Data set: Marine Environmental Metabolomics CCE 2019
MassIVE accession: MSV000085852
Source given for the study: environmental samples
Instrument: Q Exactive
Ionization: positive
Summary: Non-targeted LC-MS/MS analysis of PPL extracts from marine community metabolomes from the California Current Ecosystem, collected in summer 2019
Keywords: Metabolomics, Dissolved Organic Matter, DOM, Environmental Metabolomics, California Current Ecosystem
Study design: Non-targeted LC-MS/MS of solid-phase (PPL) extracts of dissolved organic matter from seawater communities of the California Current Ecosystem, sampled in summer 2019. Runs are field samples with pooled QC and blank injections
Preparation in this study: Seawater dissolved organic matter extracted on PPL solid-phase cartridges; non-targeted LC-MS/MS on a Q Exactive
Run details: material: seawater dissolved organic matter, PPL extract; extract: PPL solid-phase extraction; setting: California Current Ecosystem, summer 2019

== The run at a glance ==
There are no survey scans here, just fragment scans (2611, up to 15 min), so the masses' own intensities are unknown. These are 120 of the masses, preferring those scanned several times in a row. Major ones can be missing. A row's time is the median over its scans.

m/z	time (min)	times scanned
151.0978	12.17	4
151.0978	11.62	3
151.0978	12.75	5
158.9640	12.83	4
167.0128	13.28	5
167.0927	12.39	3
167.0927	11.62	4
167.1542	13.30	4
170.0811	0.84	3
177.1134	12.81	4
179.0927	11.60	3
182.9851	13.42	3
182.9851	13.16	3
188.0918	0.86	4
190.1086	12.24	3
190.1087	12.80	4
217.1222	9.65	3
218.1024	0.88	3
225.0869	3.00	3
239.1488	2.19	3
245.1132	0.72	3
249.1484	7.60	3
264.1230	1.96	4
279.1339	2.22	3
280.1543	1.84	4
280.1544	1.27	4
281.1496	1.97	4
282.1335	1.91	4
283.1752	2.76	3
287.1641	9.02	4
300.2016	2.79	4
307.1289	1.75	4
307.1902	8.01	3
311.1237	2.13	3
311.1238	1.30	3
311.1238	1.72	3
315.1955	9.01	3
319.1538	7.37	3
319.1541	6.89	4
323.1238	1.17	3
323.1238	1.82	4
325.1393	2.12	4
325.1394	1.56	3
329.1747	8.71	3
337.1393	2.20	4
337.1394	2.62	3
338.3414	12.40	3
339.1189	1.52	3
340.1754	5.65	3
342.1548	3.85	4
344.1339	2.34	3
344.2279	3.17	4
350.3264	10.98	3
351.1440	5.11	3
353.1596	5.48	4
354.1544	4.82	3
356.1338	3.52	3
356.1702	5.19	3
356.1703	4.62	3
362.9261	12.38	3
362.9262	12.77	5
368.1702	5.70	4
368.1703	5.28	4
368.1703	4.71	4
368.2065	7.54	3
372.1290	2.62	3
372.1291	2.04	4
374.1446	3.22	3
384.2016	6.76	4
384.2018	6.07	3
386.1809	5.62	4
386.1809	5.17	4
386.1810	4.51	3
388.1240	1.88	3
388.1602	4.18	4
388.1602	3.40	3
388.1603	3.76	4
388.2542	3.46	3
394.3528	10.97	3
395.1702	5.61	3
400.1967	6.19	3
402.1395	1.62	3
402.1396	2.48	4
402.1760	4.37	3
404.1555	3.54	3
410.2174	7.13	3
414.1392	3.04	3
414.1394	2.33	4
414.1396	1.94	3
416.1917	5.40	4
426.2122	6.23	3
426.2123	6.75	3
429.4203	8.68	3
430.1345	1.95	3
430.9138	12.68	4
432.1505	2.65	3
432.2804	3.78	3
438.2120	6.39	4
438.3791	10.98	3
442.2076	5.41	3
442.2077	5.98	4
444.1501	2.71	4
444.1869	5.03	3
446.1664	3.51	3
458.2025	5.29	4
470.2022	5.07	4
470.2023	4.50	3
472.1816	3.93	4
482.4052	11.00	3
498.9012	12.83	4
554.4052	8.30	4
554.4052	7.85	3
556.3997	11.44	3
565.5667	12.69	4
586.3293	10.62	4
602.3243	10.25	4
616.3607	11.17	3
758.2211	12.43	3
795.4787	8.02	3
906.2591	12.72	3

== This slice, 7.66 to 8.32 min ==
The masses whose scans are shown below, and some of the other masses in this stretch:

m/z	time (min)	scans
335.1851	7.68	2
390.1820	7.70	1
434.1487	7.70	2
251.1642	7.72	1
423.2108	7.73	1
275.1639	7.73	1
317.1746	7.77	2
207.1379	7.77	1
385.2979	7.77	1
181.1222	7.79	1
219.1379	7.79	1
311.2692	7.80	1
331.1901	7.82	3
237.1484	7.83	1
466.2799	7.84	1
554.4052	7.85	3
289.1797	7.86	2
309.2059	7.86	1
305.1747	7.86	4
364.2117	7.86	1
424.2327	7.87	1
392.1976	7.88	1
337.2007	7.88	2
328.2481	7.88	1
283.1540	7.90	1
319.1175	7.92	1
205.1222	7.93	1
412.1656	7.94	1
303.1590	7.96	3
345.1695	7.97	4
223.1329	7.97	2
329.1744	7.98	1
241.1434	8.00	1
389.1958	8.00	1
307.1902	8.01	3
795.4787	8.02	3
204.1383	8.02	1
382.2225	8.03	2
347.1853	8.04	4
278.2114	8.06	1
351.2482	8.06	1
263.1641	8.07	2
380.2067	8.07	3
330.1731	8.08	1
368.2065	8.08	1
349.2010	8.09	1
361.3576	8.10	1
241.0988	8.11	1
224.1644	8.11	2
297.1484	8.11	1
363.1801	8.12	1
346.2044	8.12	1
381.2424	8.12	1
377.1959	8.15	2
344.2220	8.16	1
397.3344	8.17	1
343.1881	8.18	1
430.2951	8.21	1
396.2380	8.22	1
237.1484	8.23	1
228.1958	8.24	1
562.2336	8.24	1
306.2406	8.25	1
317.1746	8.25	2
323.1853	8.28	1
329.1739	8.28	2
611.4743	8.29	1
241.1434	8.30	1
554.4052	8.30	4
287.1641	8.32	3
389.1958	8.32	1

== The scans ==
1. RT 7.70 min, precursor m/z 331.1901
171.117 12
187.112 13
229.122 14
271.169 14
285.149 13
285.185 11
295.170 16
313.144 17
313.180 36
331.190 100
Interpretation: Ion formula C20H27O4+; adduct and structure open. Confidence 1.00.
Peak formulas, by exact mass:
m/z 171.117 C13H15+
m/z 187.112 C13H15O+
m/z 229.122 C15H17O2+
m/z 271.169 C18H23O2+ loss of C2H4O2
m/z 285.149 C18H21O3+ loss of C2H6O
m/z 295.170 C20H23O2+ loss of 2 H2O
m/z 313.180 C20H25O3+ loss of H2O
m/z 331.190 C20H27O4+ precursor

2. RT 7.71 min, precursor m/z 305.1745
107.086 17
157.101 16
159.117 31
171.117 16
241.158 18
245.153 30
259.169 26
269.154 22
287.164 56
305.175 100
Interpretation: Ion formula C18H25O4+; adduct and structure open. Confidence 1.00.
Peak formulas, by exact mass:
m/z 107.086 C8H11+
m/z 157.101 C12H13+
m/z 159.117 C12H15+
m/z 171.117 C13H15+
m/z 245.153 C16H21O2+ loss of C2H4O2
m/z 269.154 C18H21O2+ loss of 2 H2O
m/z 287.164 C18H23O3+ loss of H2O
m/z 305.175 C18H25O4+ precursor

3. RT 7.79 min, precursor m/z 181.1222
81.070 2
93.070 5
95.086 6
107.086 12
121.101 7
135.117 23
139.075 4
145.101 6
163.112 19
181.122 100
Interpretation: C11H16O2, seen as [M+H]+. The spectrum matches Dihydroactinidiolide, CC1(C)CCCC2(C)OC(=O)C=C12 (MSI level 2). Class: Organoheterocyclic compounds / Benzofurans.
Peak formulas, by exact mass:
m/z 81.070 C6H9+
m/z 93.070 C7H9+ loss of C4H8O2
m/z 95.086 C7H11+ loss of C4H6O2
m/z 107.086 C8H11+ loss of C3H6O2
m/z 121.101 C9H13+ loss of C2H4O2
m/z 135.117 C10H15+ loss of CH2O2
m/z 139.075 C8H11O2+ loss of C3H6
m/z 163.112 C11H15O+ loss of H2O
m/z 181.122 C11H17O2+ precursor

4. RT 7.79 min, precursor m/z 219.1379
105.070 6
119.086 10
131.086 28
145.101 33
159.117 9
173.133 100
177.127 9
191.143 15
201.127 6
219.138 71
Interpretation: Ion formula C14H19O2+; adduct and structure open. Confidence 1.00.
Peak formulas, by exact mass:
m/z 105.070 C8H9+
m/z 119.086 C9H11+
m/z 131.086 C10H11+ loss of C4H8O2
m/z 159.117 C12H15+ loss of C2H4O2
m/z 173.133 C13H17+ loss of CH2O2
m/z 177.127 C12H17O+ loss of C2H2O
m/z 191.143 C13H19O+ loss of CO
m/z 201.127 C14H17O+ loss of H2O
m/z 219.138 C14H19O2+ precursor

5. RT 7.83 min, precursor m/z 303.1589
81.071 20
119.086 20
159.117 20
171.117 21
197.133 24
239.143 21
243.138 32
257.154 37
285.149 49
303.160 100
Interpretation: Ion formula C18H23O4+; adduct and structure open. Confidence 1.00.
Peak formulas, by exact mass:
m/z 81.071 C6H9+
m/z 119.086 C9H11+
m/z 159.117 C12H15+
m/z 171.117 C13H15+
m/z 197.133 C15H17+
m/z 239.143 C17H19O+ loss of CH2O2 + H2O
m/z 257.154 C17H21O2+ loss of CH2O2
m/z 285.149 C18H21O3+ loss of H2O
m/z 303.160 C18H23O4+ precursor

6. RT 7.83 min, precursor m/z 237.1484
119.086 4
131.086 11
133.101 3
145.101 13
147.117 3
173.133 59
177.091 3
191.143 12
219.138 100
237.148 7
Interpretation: Ion C14H21O3+, likely [M+H]+ of C14H20O3; structure open. Confidence 0.97.
Peak formulas, by exact mass:
m/z 119.086 C9H11+
m/z 131.086 C10H11+
m/z 173.133 C13H17+ loss of CH2O2 + H2O
m/z 191.143 C13H19O+ loss of CH2O2
m/z 219.138 C14H19O2+ loss of H2O
m/z 237.148 C14H21O3+ precursor

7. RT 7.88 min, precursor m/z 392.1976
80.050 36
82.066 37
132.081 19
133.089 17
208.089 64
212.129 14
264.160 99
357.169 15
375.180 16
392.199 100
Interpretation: Fragments with one fitting formula: 132.081 C9H10N+, 82.066 C5H8N+, 80.050 C5H6N+.

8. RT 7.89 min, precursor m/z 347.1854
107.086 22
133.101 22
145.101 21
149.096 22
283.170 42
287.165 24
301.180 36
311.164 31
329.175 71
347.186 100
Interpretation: Ion formula C20H27O5+; adduct and structure open. Confidence 1.00.
Peak formulas, by exact mass:
m/z 107.086 C8H11+
m/z 149.096 C10H13O+
m/z 283.170 C19H23O2+ loss of CH2O2 + H2O
m/z 287.165 C18H23O3+ loss of C2H4O2
m/z 301.180 C19H25O3+ loss of CH2O2
m/z 311.164 C20H23O3+ loss of 2 H2O
m/z 329.175 C20H25O4+ loss of H2O
m/z 347.186 C20H27O5+ precursor

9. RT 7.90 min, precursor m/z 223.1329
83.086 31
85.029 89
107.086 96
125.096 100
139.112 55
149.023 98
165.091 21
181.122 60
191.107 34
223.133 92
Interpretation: Ion formula C13H19O3+; adduct and structure open. Confidence 1.00.
Peak formulas, by exact mass:
m/z 83.086 C6H11+
m/z 85.029 C4H5O2+
m/z 107.086 C8H11+
m/z 125.096 C8H13O+ loss of C5H6O2
m/z 139.112 C9H15O+ loss of C4H4O2
m/z 165.091 C10H13O2+ loss of C3H6O
m/z 181.122 C11H17O2+ loss of C2H2O
m/z 191.107 C12H15O2+ loss of CH4O
m/z 223.133 C13H19O3+ precursor

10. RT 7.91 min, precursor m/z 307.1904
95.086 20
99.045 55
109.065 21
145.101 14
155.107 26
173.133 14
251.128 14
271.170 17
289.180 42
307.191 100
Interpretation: Ion formula C18H27O4+; adduct and structure open. Confidence 0.99.
Peak formulas, by exact mass:
m/z 95.086 C7H11+
m/z 99.045 C5H7O2+
m/z 109.065 C7H9O+
m/z 155.107 C9H15O2+
m/z 173.133 C13H17+
m/z 271.170 C18H23O2+ loss of 2 H2O
m/z 289.180 C18H25O3+ loss of H2O
m/z 307.191 C18H27O4+ precursor

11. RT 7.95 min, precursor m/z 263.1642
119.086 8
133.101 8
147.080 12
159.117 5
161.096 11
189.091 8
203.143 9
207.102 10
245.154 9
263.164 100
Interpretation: Ion formula C16H23O3+; adduct and structure open. Confidence 1.00.
Peak formulas, by exact mass:
m/z 119.086 C9H11+
m/z 147.080 C10H11O+
m/z 159.117 C12H15+
m/z 161.096 C11H13O+
m/z 189.091 C12H13O2+ loss of C4H10O
m/z 203.143 C14H19O+ loss of C2H4O2
m/z 207.102 C12H15O3+ loss of C4H8
m/z 245.154 C16H21O2+ loss of H2O
m/z 263.164 C16H23O3+ precursor

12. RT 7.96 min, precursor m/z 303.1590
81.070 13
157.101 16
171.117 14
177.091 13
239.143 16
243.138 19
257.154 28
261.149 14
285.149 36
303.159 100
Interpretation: Ion formula C18H23O4+; adduct and structure open. Confidence 1.00.
Peak formulas, by exact mass:
m/z 81.070 C6H9+
m/z 157.101 C12H13+
m/z 171.117 C13H15+
m/z 177.091 C11H13O2+
m/z 243.138 C16H19O2+ loss of C2H4O2
m/z 257.154 C17H21O2+ loss of CH2O2
m/z 261.149 C16H21O3+ loss of C2H2O
m/z 285.149 C18H21O3+ loss of H2O
m/z 303.159 C18H23O4+ precursor

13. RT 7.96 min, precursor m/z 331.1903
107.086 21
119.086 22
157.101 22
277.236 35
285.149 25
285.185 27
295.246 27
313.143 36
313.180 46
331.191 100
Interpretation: Ion formula C20H27O4+; adduct and structure open. Confidence 1.00.
Peak formulas, by exact mass:
m/z 107.086 C8H11+
m/z 119.086 C9H11+
m/z 157.101 C12H13+
m/z 285.149 C18H21O3+ loss of C2H6O
m/z 285.185 C19H25O2+ loss of CH2O2
m/z 313.180 C20H25O3+ loss of H2O
m/z 331.191 C20H27O4+ precursor

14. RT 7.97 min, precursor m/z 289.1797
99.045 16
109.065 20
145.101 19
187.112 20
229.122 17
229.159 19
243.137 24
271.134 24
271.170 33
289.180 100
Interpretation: Ion formula C18H25O3+; adduct and structure open. Confidence 1.00.
Peak formulas, by exact mass:
m/z 99.045 C5H7O2+
m/z 109.065 C7H9O+
m/z 187.112 C13H15O+
m/z 229.159 C16H21O+ loss of C2H4O2
m/z 271.170 C18H23O2+ loss of H2O
m/z 289.180 C18H25O3+ precursor

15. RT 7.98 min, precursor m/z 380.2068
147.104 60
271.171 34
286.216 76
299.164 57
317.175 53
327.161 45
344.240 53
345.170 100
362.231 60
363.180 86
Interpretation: Ion formula C20H30NO6+; adduct and structure open. Confidence 0.99.
Peak formulas, by exact mass:
m/z 271.171 C18H23O2+
m/z 327.161 C20H23O4+ loss of 2 H2O + NH3
m/z 345.170 C20H25O5+ loss of H2O + NH3

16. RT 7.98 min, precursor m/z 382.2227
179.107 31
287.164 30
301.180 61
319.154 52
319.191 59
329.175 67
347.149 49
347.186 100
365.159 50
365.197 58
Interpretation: Ion C20H32NO6+, likely [M+NH4]+ of C20H28O6; structure open. Confidence 0.98.
Peak formulas, by exact mass:
m/z 179.107 C11H15O2+
m/z 287.164 C18H23O3+
m/z 301.180 C19H25O3+
m/z 319.154 C18H23O5+
m/z 319.191 C19H27O4+ loss of CH5NO2
m/z 329.175 C20H25O4+ loss of 2 H2O + NH3
m/z 347.186 C20H27O5+ loss of H2O + NH3
m/z 365.197 C20H29O6+ loss of NH3

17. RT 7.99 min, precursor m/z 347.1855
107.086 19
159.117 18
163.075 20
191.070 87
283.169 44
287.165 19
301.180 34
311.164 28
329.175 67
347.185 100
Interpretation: Ion formula C20H27O5+; adduct and structure open. Confidence 1.00.
Peak formulas, by exact mass:
m/z 107.086 C8H11+
m/z 159.117 C12H15+
m/z 163.075 C10H11O2+
m/z 191.070 C11H11O3+
m/z 287.165 C18H23O3+ loss of C2H4O2
m/z 301.180 C19H25O3+ loss of CH2O2
m/z 347.185 C20H27O5+ precursor

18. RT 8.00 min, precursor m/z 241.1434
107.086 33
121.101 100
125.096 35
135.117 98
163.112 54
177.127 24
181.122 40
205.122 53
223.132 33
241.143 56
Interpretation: Ion C13H21O4+, likely [M+H]+ of C13H20O4; structure open. Confidence 0.96.
Peak formulas, by exact mass:
m/z 107.086 C8H11+
m/z 121.101 C9H13+
m/z 125.096 C8H13O+
m/z 135.117 C10H15+
m/z 163.112 C11H15O+ loss of C2H6O3
m/z 177.127 C12H17O+ loss of CH2O2 + H2O
m/z 181.122 C11H17O2+ loss of C2H4O2
m/z 205.122 C13H17O2+ loss of 2 H2O
m/z 241.143 C13H21O4+ precursor

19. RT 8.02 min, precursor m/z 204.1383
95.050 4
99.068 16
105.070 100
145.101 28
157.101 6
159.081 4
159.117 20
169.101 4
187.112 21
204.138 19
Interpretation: Ion formula C13H18NO+; adduct and structure open. Confidence 1.00.
Peak formulas, by exact mass:
m/z 95.050 C6H7O+
m/z 105.070 C8H9+ loss of C5H9NO
m/z 157.101 C12H13+ loss of CH5NO
m/z 159.081 C11H11O+ loss of C2H7N
m/z 159.117 C12H15+ loss of CH3NO
m/z 169.101 C13H13+ loss of H2O + NH3
m/z 187.112 C13H15O+ loss of NH3
m/z 204.138 C13H18NO+ precursor

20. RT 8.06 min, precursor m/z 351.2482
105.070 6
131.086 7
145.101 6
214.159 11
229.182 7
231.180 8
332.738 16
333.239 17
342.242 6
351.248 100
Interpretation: Neutral losses: H2O to 333.239. Fragments with one fitting formula: 131.086 C10H11+, 105.070 C8H9+.

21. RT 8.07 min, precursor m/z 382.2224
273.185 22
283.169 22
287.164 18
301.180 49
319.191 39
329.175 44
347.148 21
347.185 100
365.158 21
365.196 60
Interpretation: Ion C20H32NO6+, likely [M+NH4]+ of C20H28O6; structure open. Confidence 0.98.
Peak formulas, by exact mass:
m/z 273.185 C18H25O2+
m/z 283.169 C19H23O2+
m/z 301.180 C19H25O3+
m/z 319.191 C19H27O4+ loss of CH5NO2
m/z 365.196 C20H29O6+ loss of NH3

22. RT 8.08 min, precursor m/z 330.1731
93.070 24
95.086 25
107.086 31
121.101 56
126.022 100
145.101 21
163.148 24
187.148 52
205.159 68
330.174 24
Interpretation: A weak lead: FA 14:3 amide of taurine, C16H27NO4S, [M+H]+. Confidence 0.71.
Peak formulas, by exact mass:
m/z 93.070 C7H9+
m/z 95.086 C7H11+
m/z 107.086 C8H11+
m/z 121.101 C9H13+
m/z 126.022 C2H8NO3S+
m/z 163.148 C12H19+
m/z 187.148 C14H19+
m/z 205.159 C14H21O+
m/z 330.174 C16H28NO4S+ precursor

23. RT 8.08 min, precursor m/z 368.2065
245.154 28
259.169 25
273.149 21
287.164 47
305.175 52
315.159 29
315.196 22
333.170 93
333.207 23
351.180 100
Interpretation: Ion C19H30NO6+, likely [M+NH4]+ of C19H26O6; structure open.

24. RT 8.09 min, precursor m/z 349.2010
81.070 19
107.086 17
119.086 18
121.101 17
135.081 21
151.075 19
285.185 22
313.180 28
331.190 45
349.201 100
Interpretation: Ion C20H29O5+, likely [M+H]+ of C20H28O5; structure open. Confidence 0.85.
Peak formulas, by exact mass:
m/z 81.070 C6H9+
m/z 107.086 C8H11+
m/z 119.086 C9H11+
m/z 121.101 C9H13+
m/z 135.081 C9H11O+
m/z 151.075 C9H11O2+
m/z 285.185 C19H25O2+ loss of CH2O2 + H2O
m/z 349.201 C20H29O5+ precursor

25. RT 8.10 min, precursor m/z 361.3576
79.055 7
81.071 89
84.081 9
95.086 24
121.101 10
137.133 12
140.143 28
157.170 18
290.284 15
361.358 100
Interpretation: Ion formula C24H45N2+; adduct and structure open. Confidence 1.00.
Peak formulas, by exact mass:
m/z 79.055 C6H7+
m/z 81.071 C6H9+
m/z 84.081 C5H10N+
m/z 95.086 C7H11+
m/z 121.101 C9H13+
m/z 137.133 C10H17+
m/z 140.143 C9H18N+
m/z 157.170 C9H21N2+
m/z 361.358 C24H45N2+ precursor

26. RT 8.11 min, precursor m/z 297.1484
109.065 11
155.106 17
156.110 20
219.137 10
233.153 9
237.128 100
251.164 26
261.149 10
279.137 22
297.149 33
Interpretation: Ion C19H21O3+, likely [M+H]+ of C19H20O3; structure open. Confidence 0.81.
Peak formulas, by exact mass:
m/z 109.065 C7H9O+
m/z 155.106 C9H15O2+
m/z 237.128 C17H17O+ loss of C2H4O2
m/z 297.149 C19H21O3+ precursor

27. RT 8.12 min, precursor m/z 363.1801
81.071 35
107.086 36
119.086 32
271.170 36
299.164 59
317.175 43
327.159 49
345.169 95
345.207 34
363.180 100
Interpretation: Ion C20H27O6+, likely [M+H]+ of C20H26O6; structure open. Confidence 0.92.
Peak formulas, by exact mass:
m/z 81.071 C6H9+
m/z 107.086 C8H11+
m/z 119.086 C9H11+
m/z 271.170 C18H23O2+ loss of C2H4O4
m/z 317.175 C19H25O4+ loss of CH2O2
m/z 363.180 C20H27O6+ precursor

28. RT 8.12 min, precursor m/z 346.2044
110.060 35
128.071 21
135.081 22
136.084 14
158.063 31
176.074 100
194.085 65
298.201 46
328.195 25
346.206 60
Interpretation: Ion formula probably C17H32NO4S+. This scan alone may not settle the call. Confidence 0.85.
Peak formulas, by exact mass:
m/z 110.060 C6H8NO+
m/z 128.071 C6H10NO2+
m/z 135.081 C9H11O+
m/z 158.063 C7H12NOS+
m/z 176.074 C7H14NO2S+
m/z 194.085 C7H16NO3S+
m/z 298.201 C16H28NO4+ loss of CH4S
m/z 328.195 C17H30NO3S+ loss of H2O
m/z 346.206 C17H32NO4S+ precursor

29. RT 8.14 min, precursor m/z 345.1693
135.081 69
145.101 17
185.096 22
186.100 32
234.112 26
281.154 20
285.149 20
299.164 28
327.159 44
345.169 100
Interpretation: Neutral losses: H2O to 327.159, CH2O2 to 299.164, C2H4O2 to 285.149, CH2O2 + H2O to 281.154. Fragments with one fitting formula: 135.081 C9H11O+.

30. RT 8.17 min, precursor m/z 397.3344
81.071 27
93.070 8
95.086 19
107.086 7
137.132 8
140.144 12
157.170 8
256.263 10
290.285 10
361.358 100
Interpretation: Fragments with one fitting formula: 157.170 C9H21N2+, 140.144 C9H18N+, 107.086 C8H11+, 95.086 C7H11+, 93.070 C7H9+, 81.071 C6H9+.

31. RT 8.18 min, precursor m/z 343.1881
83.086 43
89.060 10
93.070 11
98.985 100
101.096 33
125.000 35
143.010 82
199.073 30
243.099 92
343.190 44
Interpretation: [M+H]+ of C14H31O7P; best candidate, uncertain: bis(2-butoxyethyl) 2-hydroxyethyl phosphate, CCCCOCCOP(=O)(OCCO)OCCOCCCC. Confidence 0.60. Class: Organic phosphoric acids and derivatives.
Peak formulas, by exact mass:
m/z 83.086 C6H11+
m/z 89.060 C4H9O2+
m/z 93.070 C7H9+
m/z 98.985 H4O4P+
m/z 101.096 C6H13O+
m/z 125.000 C2H6O4P+
m/z 143.010 C2H8O5P+
m/z 199.073 C6H16O5P+
m/z 243.099 C8H20O6P+
m/z 343.190 C14H32O7P+ precursor
Possible structures for C14H31O7P [M+H]+ (probability):
bis(2-butoxyethyl) 2-hydroxyethyl phosphate, CCCCOCCOP(=O)(OCCO)OCCOCCCC, p=0.60
CCCCOCCOCCOP(=O)(O)OCCOCCCC (in silico), p=0.05
other, p=0.35

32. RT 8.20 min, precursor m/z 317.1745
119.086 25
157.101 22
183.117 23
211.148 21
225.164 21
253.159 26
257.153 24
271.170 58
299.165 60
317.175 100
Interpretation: Ion C19H25O4+, likely [M+H]+ of C19H24O4; structure open. Confidence 0.75.
Peak formulas, by exact mass:
m/z 119.086 C9H11+
m/z 157.101 C12H13+
m/z 183.117 C14H15+
m/z 211.148 C16H19+
m/z 253.159 C18H21O+ loss of CH2O2 + H2O
m/z 271.170 C18H23O2+ loss of CH2O2
m/z 299.165 C19H23O3+ loss of H2O
m/z 317.175 C19H25O4+ precursor

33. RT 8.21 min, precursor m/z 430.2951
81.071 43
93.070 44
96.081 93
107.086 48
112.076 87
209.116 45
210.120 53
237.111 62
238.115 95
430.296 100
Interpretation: Ion formula C26H40NO4+; adduct and structure open. This scan alone may not settle the call. Confidence 0.96.
Peak formulas, by exact mass:
m/z 81.071 C6H9+
m/z 93.070 C7H9+
m/z 96.081 C6H10N+
m/z 107.086 C8H11+
m/z 112.076 C6H10NO+
m/z 430.296 C26H40NO4+ precursor

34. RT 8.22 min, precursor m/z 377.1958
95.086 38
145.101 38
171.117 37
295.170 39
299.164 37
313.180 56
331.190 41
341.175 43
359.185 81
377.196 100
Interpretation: Ion C21H29O6+, likely [M+H]+ of C21H28O6; structure open. Confidence 0.89. Class: Prenol lipids.
Peak formulas, by exact mass:
m/z 95.086 C7H11+
m/z 171.117 C13H15+
m/z 295.170 C20H23O2+
m/z 341.175 C21H25O4+ loss of 2 H2O
m/z 377.196 C21H29O6+ precursor

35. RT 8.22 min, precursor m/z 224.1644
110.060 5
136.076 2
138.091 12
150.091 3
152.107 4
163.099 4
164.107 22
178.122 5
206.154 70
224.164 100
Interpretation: Ion C13H22NO2+, likely [M+H]+ of C13H21NO2; structure open. Confidence 0.84.
Peak formulas, by exact mass:
m/z 110.060 C6H8NO+
m/z 138.091 C8H12NO+ loss of C5H10O
m/z 150.091 C9H12NO+ loss of C4H10O
m/z 152.107 C9H14NO+ loss of C4H8O
m/z 164.107 C10H14NO+ loss of C3H8O
m/z 178.122 C11H16NO+ loss of C2H6O
m/z 206.154 C13H20NO+ loss of H2O
m/z 224.164 C13H22NO2+ precursor

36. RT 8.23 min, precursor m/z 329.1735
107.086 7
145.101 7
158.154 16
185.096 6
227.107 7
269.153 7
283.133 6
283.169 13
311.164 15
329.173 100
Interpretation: Neutral losses: H2O to 311.164, CH2O2 to 283.169, C2H6O to 283.133, C2H4O2 to 269.153. Fragments with one fitting formula: 158.154 C9H20NO+, 107.086 C8H11+.

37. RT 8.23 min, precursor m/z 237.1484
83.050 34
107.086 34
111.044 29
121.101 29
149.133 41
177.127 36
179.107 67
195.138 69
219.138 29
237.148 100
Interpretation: Ion C14H21O3+, likely [M+H]+ of C14H20O3; structure open. Confidence 0.78.
Peak formulas, by exact mass:
m/z 83.050 C5H7O+
m/z 107.086 C8H11+
m/z 111.044 C6H7O2+
m/z 121.101 C9H13+
m/z 149.133 C11H17+ loss of C3H4O3
m/z 177.127 C12H17O+ loss of C2H4O2
m/z 179.107 C11H15O2+ loss of C3H6O
m/z 195.138 C12H19O2+ loss of C2H2O
m/z 219.138 C14H19O2+ loss of H2O
m/z 237.148 C14H21O3+ precursor

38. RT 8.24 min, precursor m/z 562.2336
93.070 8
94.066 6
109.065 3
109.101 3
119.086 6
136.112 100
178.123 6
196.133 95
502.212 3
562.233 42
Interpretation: Candidate ion formulas, none certain: C21H40NO16+ 0.85; C34H32N3O5+ 0.13. Assuming C21H40NO16+: peaks explained: 196.133 C11H18NO2+, 178.123 C11H16NO+, 136.112 C9H14N+, 119.086 C9H11+, 94.066 C6H8N+, 93.070 C7H9+.

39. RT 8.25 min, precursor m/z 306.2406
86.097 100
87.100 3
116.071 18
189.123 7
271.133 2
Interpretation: Fragments with one fitting formula: 116.071 C5H10NO2+, 86.097 C5H12N+. Commonly read as 86.097 (leucine or isoleucine immonium), though other structures fit.

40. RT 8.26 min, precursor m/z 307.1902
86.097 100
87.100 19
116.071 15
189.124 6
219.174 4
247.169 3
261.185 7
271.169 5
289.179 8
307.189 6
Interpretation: Fragments with one fitting formula: 116.071 C5H10NO2+, 86.097 C5H12N+. Commonly read as 86.097 (leucine or isoleucine immonium), though other structures fit.

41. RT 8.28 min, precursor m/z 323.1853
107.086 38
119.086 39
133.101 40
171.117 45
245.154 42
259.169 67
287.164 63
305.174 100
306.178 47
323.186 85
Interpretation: Ion C18H27O5+, likely [M+H]+ of C18H26O5; structure open. Confidence 0.86.
Peak formulas, by exact mass:
m/z 107.086 C8H11+
m/z 119.086 C9H11+
m/z 171.117 C13H15+
m/z 245.154 C16H21O2+ loss of C2H6O3
m/z 259.169 C17H23O2+ loss of CH2O2 + H2O
m/z 287.164 C18H23O3+ loss of 2 H2O
m/z 323.186 C18H27O5+ precursor

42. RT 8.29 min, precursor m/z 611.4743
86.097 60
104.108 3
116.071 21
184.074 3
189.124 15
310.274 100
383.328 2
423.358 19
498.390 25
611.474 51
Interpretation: Ion C33H63N4O6+, likely [M+H]+ of C33H62N4O6; structure open. Confidence 0.85.
Peak formulas, by exact mass:
m/z 86.097 C5H12N+
m/z 116.071 C5H10NO2+
m/z 189.124 C8H17N2O3+
m/z 310.274 C19H36NO2+
m/z 423.358 C25H47N2O3+
m/z 611.474 C33H63N4O6+ precursor

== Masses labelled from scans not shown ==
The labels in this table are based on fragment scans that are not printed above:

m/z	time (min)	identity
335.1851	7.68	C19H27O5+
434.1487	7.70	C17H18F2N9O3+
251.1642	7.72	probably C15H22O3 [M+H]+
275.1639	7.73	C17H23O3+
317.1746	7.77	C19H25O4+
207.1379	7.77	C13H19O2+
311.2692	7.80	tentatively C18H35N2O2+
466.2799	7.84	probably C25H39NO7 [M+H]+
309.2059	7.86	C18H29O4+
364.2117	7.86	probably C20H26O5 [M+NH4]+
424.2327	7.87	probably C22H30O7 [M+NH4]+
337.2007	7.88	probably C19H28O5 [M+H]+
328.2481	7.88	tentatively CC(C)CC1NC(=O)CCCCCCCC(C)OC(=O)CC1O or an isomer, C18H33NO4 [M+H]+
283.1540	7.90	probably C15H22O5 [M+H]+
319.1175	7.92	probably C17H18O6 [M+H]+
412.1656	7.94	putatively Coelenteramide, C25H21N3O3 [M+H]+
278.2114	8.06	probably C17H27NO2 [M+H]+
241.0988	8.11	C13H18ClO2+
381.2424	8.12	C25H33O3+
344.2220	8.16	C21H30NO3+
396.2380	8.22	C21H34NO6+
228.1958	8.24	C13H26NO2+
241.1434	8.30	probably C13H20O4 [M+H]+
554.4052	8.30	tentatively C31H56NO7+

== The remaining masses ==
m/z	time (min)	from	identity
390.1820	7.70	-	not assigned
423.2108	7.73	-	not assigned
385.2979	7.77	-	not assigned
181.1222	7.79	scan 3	putatively Dihydroactinidiolide, C11H16O2 [M+H]+
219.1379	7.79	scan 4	C14H19O2+
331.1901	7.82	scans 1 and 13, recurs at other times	C20H27O4+ (perhaps background, or a peak's tail)
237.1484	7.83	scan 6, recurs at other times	probably C14H20O3 [M+H]+ (perhaps background, or a peak's tail)
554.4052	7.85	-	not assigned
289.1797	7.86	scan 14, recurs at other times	C18H25O3+ (perhaps background, or a peak's tail)
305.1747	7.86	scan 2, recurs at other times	C18H25O4+ (perhaps background, or a peak's tail)
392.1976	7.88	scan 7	not assigned
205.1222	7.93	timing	probably [M+H-2H2O]+ of the molecule that gives 241.1434 (C13H20O4)
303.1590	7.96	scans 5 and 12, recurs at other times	C18H23O4+ (perhaps background, or a peak's tail)
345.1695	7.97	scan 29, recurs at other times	not assigned (perhaps background, or a peak's tail)
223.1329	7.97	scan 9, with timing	probably [M+H-H2O]+ of the molecule that gives 241.1434 (C13H20O4)
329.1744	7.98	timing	probably [M+H-2H2O]+ of the molecule that gives 382.2225 (C20H28O6)
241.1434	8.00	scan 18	probably C13H20O4 [M+H]+
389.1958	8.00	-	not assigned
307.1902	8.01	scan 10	C18H27O4+
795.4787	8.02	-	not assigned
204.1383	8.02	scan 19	C13H18NO+
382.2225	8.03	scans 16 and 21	probably C20H28O6 [M+NH4]+
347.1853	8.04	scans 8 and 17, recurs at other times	C20H27O5+ (perhaps background, or a peak's tail)
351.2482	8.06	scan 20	not assigned
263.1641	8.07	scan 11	C16H23O3+
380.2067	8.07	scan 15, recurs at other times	C20H30NO6+ (perhaps background, or a peak's tail)
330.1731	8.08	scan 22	tentatively FA 14:3 amide of taurine, C16H27NO4S [M+H]+
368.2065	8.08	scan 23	probably C19H26O6 [M+NH4]+
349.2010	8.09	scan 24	probably C20H28O5 [M+H]+
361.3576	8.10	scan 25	C24H45N2+
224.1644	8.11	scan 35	probably C13H21NO2 [M+H]+
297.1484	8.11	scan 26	probably C19H20O3 [M+H]+
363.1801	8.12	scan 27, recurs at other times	probably C20H26O6 [M+H]+ (perhaps background, or a peak's tail)
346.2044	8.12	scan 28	tentatively C17H32NO4S+
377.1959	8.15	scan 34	probably C21H28O6 [M+H]+
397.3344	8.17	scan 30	not assigned
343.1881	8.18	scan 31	tentatively bis(2-butoxyethyl) 2-hydroxyethyl phosphate, C14H31O7P [M+H]+, usually a lab contaminant
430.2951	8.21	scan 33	probably C26H40NO4+
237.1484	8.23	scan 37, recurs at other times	probably C14H20O3 [M+H]+ (perhaps background, or a peak's tail)
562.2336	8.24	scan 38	not assigned
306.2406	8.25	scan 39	not assigned
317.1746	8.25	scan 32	probably C19H24O4 [M+H]+
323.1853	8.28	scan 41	probably C18H26O5 [M+H]+
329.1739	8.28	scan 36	not assigned
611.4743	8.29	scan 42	probably C33H62N4O6 [M+H]+
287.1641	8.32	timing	probably [M+H-2H2O]+ of the molecule that gives 323.1853 (C18H26O5)
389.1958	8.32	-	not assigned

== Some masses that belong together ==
- At 8.00 min, 3 masses probably come from one molecule, C13H20O4: 241.1434 [M+H]+, 223.1329 [M+H-H2O]+ and 205.1222 [M+H-2H2O]+.
- At 8.03 min, 2 masses probably come from one molecule, C20H28O6: 382.2225 [M+NH4]+ and 329.1744 [M+H-2H2O]+.
- At 8.28 min, 2 masses probably come from one molecule, C18H26O5: 323.1853 [M+H]+ and 287.1641 [M+H-2H2O]+.